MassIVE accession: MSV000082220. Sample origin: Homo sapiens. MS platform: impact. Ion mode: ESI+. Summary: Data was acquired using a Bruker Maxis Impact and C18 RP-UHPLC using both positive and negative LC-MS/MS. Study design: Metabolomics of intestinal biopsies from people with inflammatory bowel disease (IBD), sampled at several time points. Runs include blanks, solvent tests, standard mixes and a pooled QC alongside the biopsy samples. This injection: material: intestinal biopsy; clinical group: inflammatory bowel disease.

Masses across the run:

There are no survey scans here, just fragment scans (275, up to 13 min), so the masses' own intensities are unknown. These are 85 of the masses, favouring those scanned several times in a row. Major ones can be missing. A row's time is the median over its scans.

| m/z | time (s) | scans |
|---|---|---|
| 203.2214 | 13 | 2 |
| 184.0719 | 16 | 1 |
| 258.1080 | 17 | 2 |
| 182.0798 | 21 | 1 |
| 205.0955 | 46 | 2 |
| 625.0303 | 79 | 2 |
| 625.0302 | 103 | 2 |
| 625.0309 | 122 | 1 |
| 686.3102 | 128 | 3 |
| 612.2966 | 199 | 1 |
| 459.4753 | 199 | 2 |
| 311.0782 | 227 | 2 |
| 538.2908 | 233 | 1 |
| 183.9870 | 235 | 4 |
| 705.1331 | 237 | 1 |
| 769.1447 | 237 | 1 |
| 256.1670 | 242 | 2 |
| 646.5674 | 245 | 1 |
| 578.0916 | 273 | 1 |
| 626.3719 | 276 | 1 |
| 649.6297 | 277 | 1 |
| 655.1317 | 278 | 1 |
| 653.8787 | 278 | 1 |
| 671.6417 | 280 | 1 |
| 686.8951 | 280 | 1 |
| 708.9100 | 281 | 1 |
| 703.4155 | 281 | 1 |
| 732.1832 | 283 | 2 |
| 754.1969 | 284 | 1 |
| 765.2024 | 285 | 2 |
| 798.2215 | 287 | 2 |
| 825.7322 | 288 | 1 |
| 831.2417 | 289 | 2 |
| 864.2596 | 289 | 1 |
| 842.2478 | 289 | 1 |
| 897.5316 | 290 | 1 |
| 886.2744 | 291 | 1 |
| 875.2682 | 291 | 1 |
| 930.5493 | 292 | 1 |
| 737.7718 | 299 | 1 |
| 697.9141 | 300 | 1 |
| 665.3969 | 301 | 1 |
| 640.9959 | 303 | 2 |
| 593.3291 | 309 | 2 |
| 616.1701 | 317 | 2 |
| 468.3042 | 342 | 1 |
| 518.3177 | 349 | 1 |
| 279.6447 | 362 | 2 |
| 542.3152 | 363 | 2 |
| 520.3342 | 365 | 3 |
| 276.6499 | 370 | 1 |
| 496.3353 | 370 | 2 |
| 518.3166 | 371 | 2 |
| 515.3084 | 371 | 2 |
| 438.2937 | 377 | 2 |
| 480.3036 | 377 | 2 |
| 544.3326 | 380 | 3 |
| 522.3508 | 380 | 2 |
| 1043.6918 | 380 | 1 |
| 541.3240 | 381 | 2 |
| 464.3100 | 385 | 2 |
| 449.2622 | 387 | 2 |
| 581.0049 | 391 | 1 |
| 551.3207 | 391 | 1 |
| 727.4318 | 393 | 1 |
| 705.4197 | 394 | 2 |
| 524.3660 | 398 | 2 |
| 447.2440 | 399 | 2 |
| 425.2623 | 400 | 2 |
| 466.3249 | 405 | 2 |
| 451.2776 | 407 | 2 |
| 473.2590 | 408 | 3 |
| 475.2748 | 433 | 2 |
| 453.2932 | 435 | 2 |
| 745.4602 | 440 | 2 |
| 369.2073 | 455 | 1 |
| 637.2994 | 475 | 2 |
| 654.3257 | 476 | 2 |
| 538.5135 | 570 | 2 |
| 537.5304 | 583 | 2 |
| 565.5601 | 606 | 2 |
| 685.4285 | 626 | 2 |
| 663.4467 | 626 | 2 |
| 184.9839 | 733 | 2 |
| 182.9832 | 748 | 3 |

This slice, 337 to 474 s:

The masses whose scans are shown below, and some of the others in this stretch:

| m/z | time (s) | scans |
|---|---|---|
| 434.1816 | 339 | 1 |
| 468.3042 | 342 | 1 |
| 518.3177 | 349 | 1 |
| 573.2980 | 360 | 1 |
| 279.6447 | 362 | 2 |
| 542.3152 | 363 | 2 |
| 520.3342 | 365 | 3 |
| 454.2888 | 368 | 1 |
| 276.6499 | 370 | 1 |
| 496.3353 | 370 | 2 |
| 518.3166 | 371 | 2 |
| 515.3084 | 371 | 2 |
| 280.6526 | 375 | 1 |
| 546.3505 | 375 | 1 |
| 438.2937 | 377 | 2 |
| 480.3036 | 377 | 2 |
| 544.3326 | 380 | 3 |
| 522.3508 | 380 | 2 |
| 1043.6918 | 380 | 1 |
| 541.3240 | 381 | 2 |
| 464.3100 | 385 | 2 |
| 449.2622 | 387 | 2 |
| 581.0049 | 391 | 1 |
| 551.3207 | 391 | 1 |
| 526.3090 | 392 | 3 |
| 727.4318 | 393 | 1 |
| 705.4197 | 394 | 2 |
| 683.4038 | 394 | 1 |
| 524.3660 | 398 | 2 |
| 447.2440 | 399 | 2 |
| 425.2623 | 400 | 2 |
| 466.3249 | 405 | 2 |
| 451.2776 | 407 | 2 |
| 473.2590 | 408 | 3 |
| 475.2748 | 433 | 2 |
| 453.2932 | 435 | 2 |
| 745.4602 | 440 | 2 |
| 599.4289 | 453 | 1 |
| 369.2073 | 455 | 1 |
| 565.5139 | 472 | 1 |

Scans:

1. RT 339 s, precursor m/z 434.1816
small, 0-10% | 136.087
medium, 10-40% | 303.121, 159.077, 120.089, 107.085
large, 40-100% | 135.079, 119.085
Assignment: Small ions: 119.085 C9H11+, 107.085 C8H11+.

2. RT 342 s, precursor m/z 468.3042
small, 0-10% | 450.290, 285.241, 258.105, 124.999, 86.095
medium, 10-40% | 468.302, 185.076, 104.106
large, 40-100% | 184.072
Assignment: Fragments are those of a lysophosphatidylcholine. Mass fits LPC 14:0, C22H46NO7P, as [M+H]+.
Annotated peaks:
- 104.106 C5H14NO+
- 124.999 C2H6O4P+
- 184.072 C5H15NO4P+
- 285.241 C17H33O3+ loss of C5H14NO4P
- 468.302 C22H47NO7P+ (precursor)

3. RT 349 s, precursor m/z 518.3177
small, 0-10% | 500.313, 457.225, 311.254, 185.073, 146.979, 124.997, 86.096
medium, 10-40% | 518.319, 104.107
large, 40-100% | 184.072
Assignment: C26H49NO7P+; most likely C26H48NO7P as [M+H]+. No structure assigned. Estimated probability 0.89.
Annotated peaks:
- 86.096 C5H12N+
- 104.107 C5H14NO+
- 184.072 C5H15NO4P+
- 518.319 C26H49NO7P+ (precursor)

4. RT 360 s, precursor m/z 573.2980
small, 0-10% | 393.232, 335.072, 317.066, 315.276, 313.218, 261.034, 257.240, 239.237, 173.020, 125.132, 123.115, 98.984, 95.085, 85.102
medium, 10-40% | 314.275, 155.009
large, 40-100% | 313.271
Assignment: Probably LPI 16:0, C25H49O12P, as [M+H]+. Estimated probability 0.90.
Annotated peaks:
- 155.009 C3H8O5P+
- 313.271 C19H37O3+

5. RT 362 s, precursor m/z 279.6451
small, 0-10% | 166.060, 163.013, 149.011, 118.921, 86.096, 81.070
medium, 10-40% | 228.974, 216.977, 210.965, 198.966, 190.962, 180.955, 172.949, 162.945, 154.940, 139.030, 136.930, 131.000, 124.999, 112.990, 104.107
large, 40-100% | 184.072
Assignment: Unknown.

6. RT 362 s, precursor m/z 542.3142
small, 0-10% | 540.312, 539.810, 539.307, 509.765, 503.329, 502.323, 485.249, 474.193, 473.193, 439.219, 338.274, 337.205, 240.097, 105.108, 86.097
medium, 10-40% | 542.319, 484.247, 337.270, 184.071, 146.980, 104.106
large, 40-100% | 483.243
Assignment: Composition C26H50NNaO7P+; not identified further.

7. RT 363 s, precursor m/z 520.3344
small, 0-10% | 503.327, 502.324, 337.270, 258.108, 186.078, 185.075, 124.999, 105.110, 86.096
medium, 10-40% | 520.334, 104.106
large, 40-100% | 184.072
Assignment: Fragments are those of a lysophosphatidylcholine. Mass fits LPC 18:2, C26H50NO7P, as [M+H]+. The chain is known only by its carbons and double bonds.
Annotated peaks:
- 86.096 C5H12N+
- 104.106 C5H14NO+
- 124.999 C2H6O4P+
- 184.072 C5H15NO4P+
- 520.334 C26H51NO7P+ (precursor)

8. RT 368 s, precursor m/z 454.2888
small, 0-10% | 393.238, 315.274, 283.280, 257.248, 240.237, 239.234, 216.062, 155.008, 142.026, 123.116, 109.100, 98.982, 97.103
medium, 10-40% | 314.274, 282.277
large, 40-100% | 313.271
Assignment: [M+H]+ of LPE 16:0, C21H44NO7P (rule-based lipid annotation).
Annotated peaks:
- 282.277 C18H36NO+ loss of C3H9O6P
- 313.271 C19H37O3+ loss of C2H8NO4P

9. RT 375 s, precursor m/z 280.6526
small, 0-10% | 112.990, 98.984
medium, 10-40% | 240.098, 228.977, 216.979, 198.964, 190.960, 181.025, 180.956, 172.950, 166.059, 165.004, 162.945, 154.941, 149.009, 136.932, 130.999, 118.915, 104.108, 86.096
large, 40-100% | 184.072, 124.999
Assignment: Likely inorganic or metal-containing ion. This scan alone may not settle the call. Estimated probability 0.78.

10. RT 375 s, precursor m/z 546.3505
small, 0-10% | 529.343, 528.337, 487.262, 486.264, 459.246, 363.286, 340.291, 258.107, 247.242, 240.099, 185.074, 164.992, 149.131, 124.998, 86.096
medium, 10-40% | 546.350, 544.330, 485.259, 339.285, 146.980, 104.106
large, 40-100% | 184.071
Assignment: C28H53NO7P+; most likely C28H52NO7P as [M+H]+. No structure assigned. Estimated probability 0.84. Likely class: Glycerophospholipids.
Annotated peaks:
- 104.106 C5H14NO+
- 184.071 C5H15NO4P+
- 546.350 C28H53NO7P+ (precursor)

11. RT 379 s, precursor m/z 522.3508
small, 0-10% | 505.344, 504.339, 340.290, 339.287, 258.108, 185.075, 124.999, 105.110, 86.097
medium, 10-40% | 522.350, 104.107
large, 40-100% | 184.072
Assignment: Lipid: LPC 18:1 (C26H52NO7P, [M+H]+).
Annotated peaks:
- 104.107 C5H14NO+
- 124.999 C2H6O4P+
- 184.072 C5H15NO4P+
- 339.287 C21H39O3+ loss of C5H14NO4P
- 522.350 C26H53NO7P+ (precursor)

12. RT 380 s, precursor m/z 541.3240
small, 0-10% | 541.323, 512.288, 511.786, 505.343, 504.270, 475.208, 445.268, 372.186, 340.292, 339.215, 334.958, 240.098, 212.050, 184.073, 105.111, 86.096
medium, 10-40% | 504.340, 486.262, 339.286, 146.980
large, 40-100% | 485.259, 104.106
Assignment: Small ions: 104.106 C5H14NO+, 86.096 C5H12N+. Often a marker: 104.106 (choline); isomers are possible.

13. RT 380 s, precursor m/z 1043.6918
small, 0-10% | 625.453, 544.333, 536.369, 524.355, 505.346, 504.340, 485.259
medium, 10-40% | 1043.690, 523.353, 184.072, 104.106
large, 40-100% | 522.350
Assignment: Appears at about the same time as scan 11, and together they fit one molecule, C26H52NO7P, as [M+H]+ there and [2M+H]+ here. The ion is then C52H105N2O14P2+.

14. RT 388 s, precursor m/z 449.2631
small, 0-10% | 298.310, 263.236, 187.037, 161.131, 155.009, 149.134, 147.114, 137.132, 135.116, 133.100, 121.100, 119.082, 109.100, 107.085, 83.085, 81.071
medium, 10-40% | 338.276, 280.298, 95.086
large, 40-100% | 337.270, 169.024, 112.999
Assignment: C22H42O7P+; most likely C22H41O7P as [M+H]+. No structure assigned. Estimated probability 0.93.
Candidates for C22H41O7P [M+H]+, with the chance of each:
- 0.48 CCCCCC=CCC=CCCCCCCCC(=O)OCC(O)COP(=O)(O)OC
- 0.05 CCCCCC=CCC=CCCCCCCCC(=O)OC(CO)COP(=O)(O)OC (in silico)
- 0.47 not listed
Annotated peaks:
- 95.086 C7H11+
- 109.100 C8H13+
- 112.999 CH6O4P+
- 121.100 C9H13+
- 133.100 C10H13+
- 135.116 C10H15+
- 161.131 C12H17+
- 169.024 C4H10O5P+
- 187.037 C11H7O3+
- 263.236 C18H31O+ loss of C4H11O6P

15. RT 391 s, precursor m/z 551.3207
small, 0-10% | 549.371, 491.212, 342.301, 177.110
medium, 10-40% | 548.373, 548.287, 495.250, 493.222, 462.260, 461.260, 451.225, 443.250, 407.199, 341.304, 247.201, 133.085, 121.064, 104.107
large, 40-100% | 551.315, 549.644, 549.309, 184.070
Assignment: Small ions: 133.085 C6H13O3+, 121.064 C8H9O+. Often a marker: 133.085 (polyethylene glycol unit); isomers are possible.

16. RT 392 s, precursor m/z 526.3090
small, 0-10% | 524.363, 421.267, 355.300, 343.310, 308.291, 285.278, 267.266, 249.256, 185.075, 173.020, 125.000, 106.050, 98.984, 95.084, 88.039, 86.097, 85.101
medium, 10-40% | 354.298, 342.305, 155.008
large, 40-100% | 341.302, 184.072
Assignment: Tentatively the lipid LPS 18:0 (C24H48NO9P, [M+H]+). Estimated probability 0.58.
Annotated peaks:
- 88.039 C3H6NO2+
- 98.984 H4O4P+
- 173.020 C3H10O6P+
- 184.072 C5H15NO4P+
- 341.302 C21H41O3+ loss of C3H8NO6P
- 354.298 C21H40NO3+ loss of C3H9O6P

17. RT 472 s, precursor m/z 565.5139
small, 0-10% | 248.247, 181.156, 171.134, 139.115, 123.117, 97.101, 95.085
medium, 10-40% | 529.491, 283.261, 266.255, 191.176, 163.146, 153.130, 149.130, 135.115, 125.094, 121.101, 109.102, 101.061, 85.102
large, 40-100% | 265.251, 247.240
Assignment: Ion formula probably C36H69O4+. This spectrum alone may not be enough to confirm it. Estimated probability 0.68.
Annotated peaks:
- 95.085 C7H11+
- 97.101 C7H13+
- 121.101 C9H13+
- 135.115 C10H15+
- 247.240 C18H31+
- 265.251 C18H33O+
- 283.261 C18H35O2+

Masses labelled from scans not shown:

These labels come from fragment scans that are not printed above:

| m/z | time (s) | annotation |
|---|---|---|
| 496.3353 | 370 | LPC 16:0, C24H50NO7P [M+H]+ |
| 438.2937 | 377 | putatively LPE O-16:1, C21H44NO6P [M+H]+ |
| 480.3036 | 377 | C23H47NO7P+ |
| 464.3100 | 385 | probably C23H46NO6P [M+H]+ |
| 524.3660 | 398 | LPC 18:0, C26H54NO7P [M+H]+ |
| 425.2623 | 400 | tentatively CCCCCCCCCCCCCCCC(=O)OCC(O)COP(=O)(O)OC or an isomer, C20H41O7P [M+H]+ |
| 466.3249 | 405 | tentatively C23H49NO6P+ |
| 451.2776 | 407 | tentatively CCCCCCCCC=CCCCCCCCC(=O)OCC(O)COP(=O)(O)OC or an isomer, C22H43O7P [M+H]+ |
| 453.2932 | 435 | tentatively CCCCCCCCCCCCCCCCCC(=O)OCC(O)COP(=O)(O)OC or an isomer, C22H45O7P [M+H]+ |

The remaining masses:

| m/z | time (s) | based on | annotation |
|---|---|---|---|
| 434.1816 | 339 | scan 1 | unassigned |
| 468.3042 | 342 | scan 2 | LPC 14:0, C22H46NO7P [M+H]+ |
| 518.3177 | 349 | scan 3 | probably C26H48NO7P [M+H]+ |
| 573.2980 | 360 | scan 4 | likely LPI 16:0, C25H49O12P [M+H]+ |
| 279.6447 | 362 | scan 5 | unassigned |
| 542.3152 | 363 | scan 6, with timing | probably [M+Na]+ of the molecule that gives 520.3342 (LPC 18:2) |
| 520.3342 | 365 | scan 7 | LPC 18:2, C26H50NO7P [M+H]+ |
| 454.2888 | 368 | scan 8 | LPE 16:0, C21H44NO7P [M+H]+ |
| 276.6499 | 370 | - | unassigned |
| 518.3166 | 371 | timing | probably [M+Na]+ of the molecule that gives 496.3353 (LPC 16:0) |
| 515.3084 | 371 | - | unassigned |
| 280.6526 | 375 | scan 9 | probably an inorganic or metal-containing ion |
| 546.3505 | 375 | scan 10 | probably C28H52NO7P [M+H]+ |
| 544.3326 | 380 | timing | probably [M+Na]+ of the molecule that gives 522.3508 (LPC 18:1) |
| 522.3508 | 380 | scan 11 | LPC 18:1, C26H52NO7P [M+H]+ |
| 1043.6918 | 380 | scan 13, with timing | probably [2M+H]+ of the molecule that gives 522.3508 (LPC 18:1) |
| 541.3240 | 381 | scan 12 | unassigned |
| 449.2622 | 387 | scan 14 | probably C22H41O7P [M+H]+ |
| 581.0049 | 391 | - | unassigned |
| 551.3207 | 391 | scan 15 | unassigned |
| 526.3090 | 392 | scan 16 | tentatively LPS 18:0, C24H48NO9P [M+H]+ |
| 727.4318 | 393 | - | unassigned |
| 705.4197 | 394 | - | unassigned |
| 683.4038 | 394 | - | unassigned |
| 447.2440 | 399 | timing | probably [M+Na]+ of the molecule that gives 425.2623 (tentatively CCCCCCCCCCCCCCCC(=O)OCC(O)COP(=O)(O)OC or an isomer) |
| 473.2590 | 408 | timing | probably [M+Na]+ of the molecule that gives 451.2776 (tentatively CCCCCCCCC=CCCCCCCCC(=O)OCC(O)COP(=O)(O)OC or an isomer) |
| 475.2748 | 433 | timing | probably [M+Na]+ of the molecule that gives 453.2932 (tentatively CCCCCCCCCCCCCCCCCC(=O)OCC(O)COP(=O)(O)OC or an isomer) |
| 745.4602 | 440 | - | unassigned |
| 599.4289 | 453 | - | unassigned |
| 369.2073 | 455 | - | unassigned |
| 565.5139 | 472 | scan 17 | tentatively C36H69O4+ |

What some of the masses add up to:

- At 365 s, 2 masses probably come from one molecule, LPC 18:2 (C26H50NO7P): 520.3342 [M+H]+ and 542.3152 [M+Na]+.
- At 370 s, 2 masses probably come from one molecule, LPC 16:0 (C24H50NO7P): 496.3353 [M+H]+ and 518.3166 [M+Na]+.
- At 380 s, 3 masses probably come from one molecule, LPC 18:1 (C26H52NO7P): 522.3508 [M+H]+, 544.3326 [M+Na]+ and 1043.6918 [2M+H]+.
- At 400 s, 2 masses probably come from one molecule, tentatively CCCCCCCCCCCCCCCC(=O)OCC(O)COP(=O)(O)OC or an isomer (C20H41O7P): 425.2623 [M+H]+ and 447.2440 [M+Na]+.
- At 407 s, 2 masses probably come from one molecule, tentatively CCCCCCCCC=CCCCCCCCC(=O)OCC(O)COP(=O)(O)OC or an isomer (C22H43O7P): 451.2776 [M+H]+ and 473.2590 [M+Na]+.
- At 435 s, 2 masses probably come from one molecule, tentatively CCCCCCCCCCCCCCCCCC(=O)OCC(O)COP(=O)(O)OC or an isomer (C22H45O7P): 453.2932 [M+H]+ and 475.2748 [M+Na]+.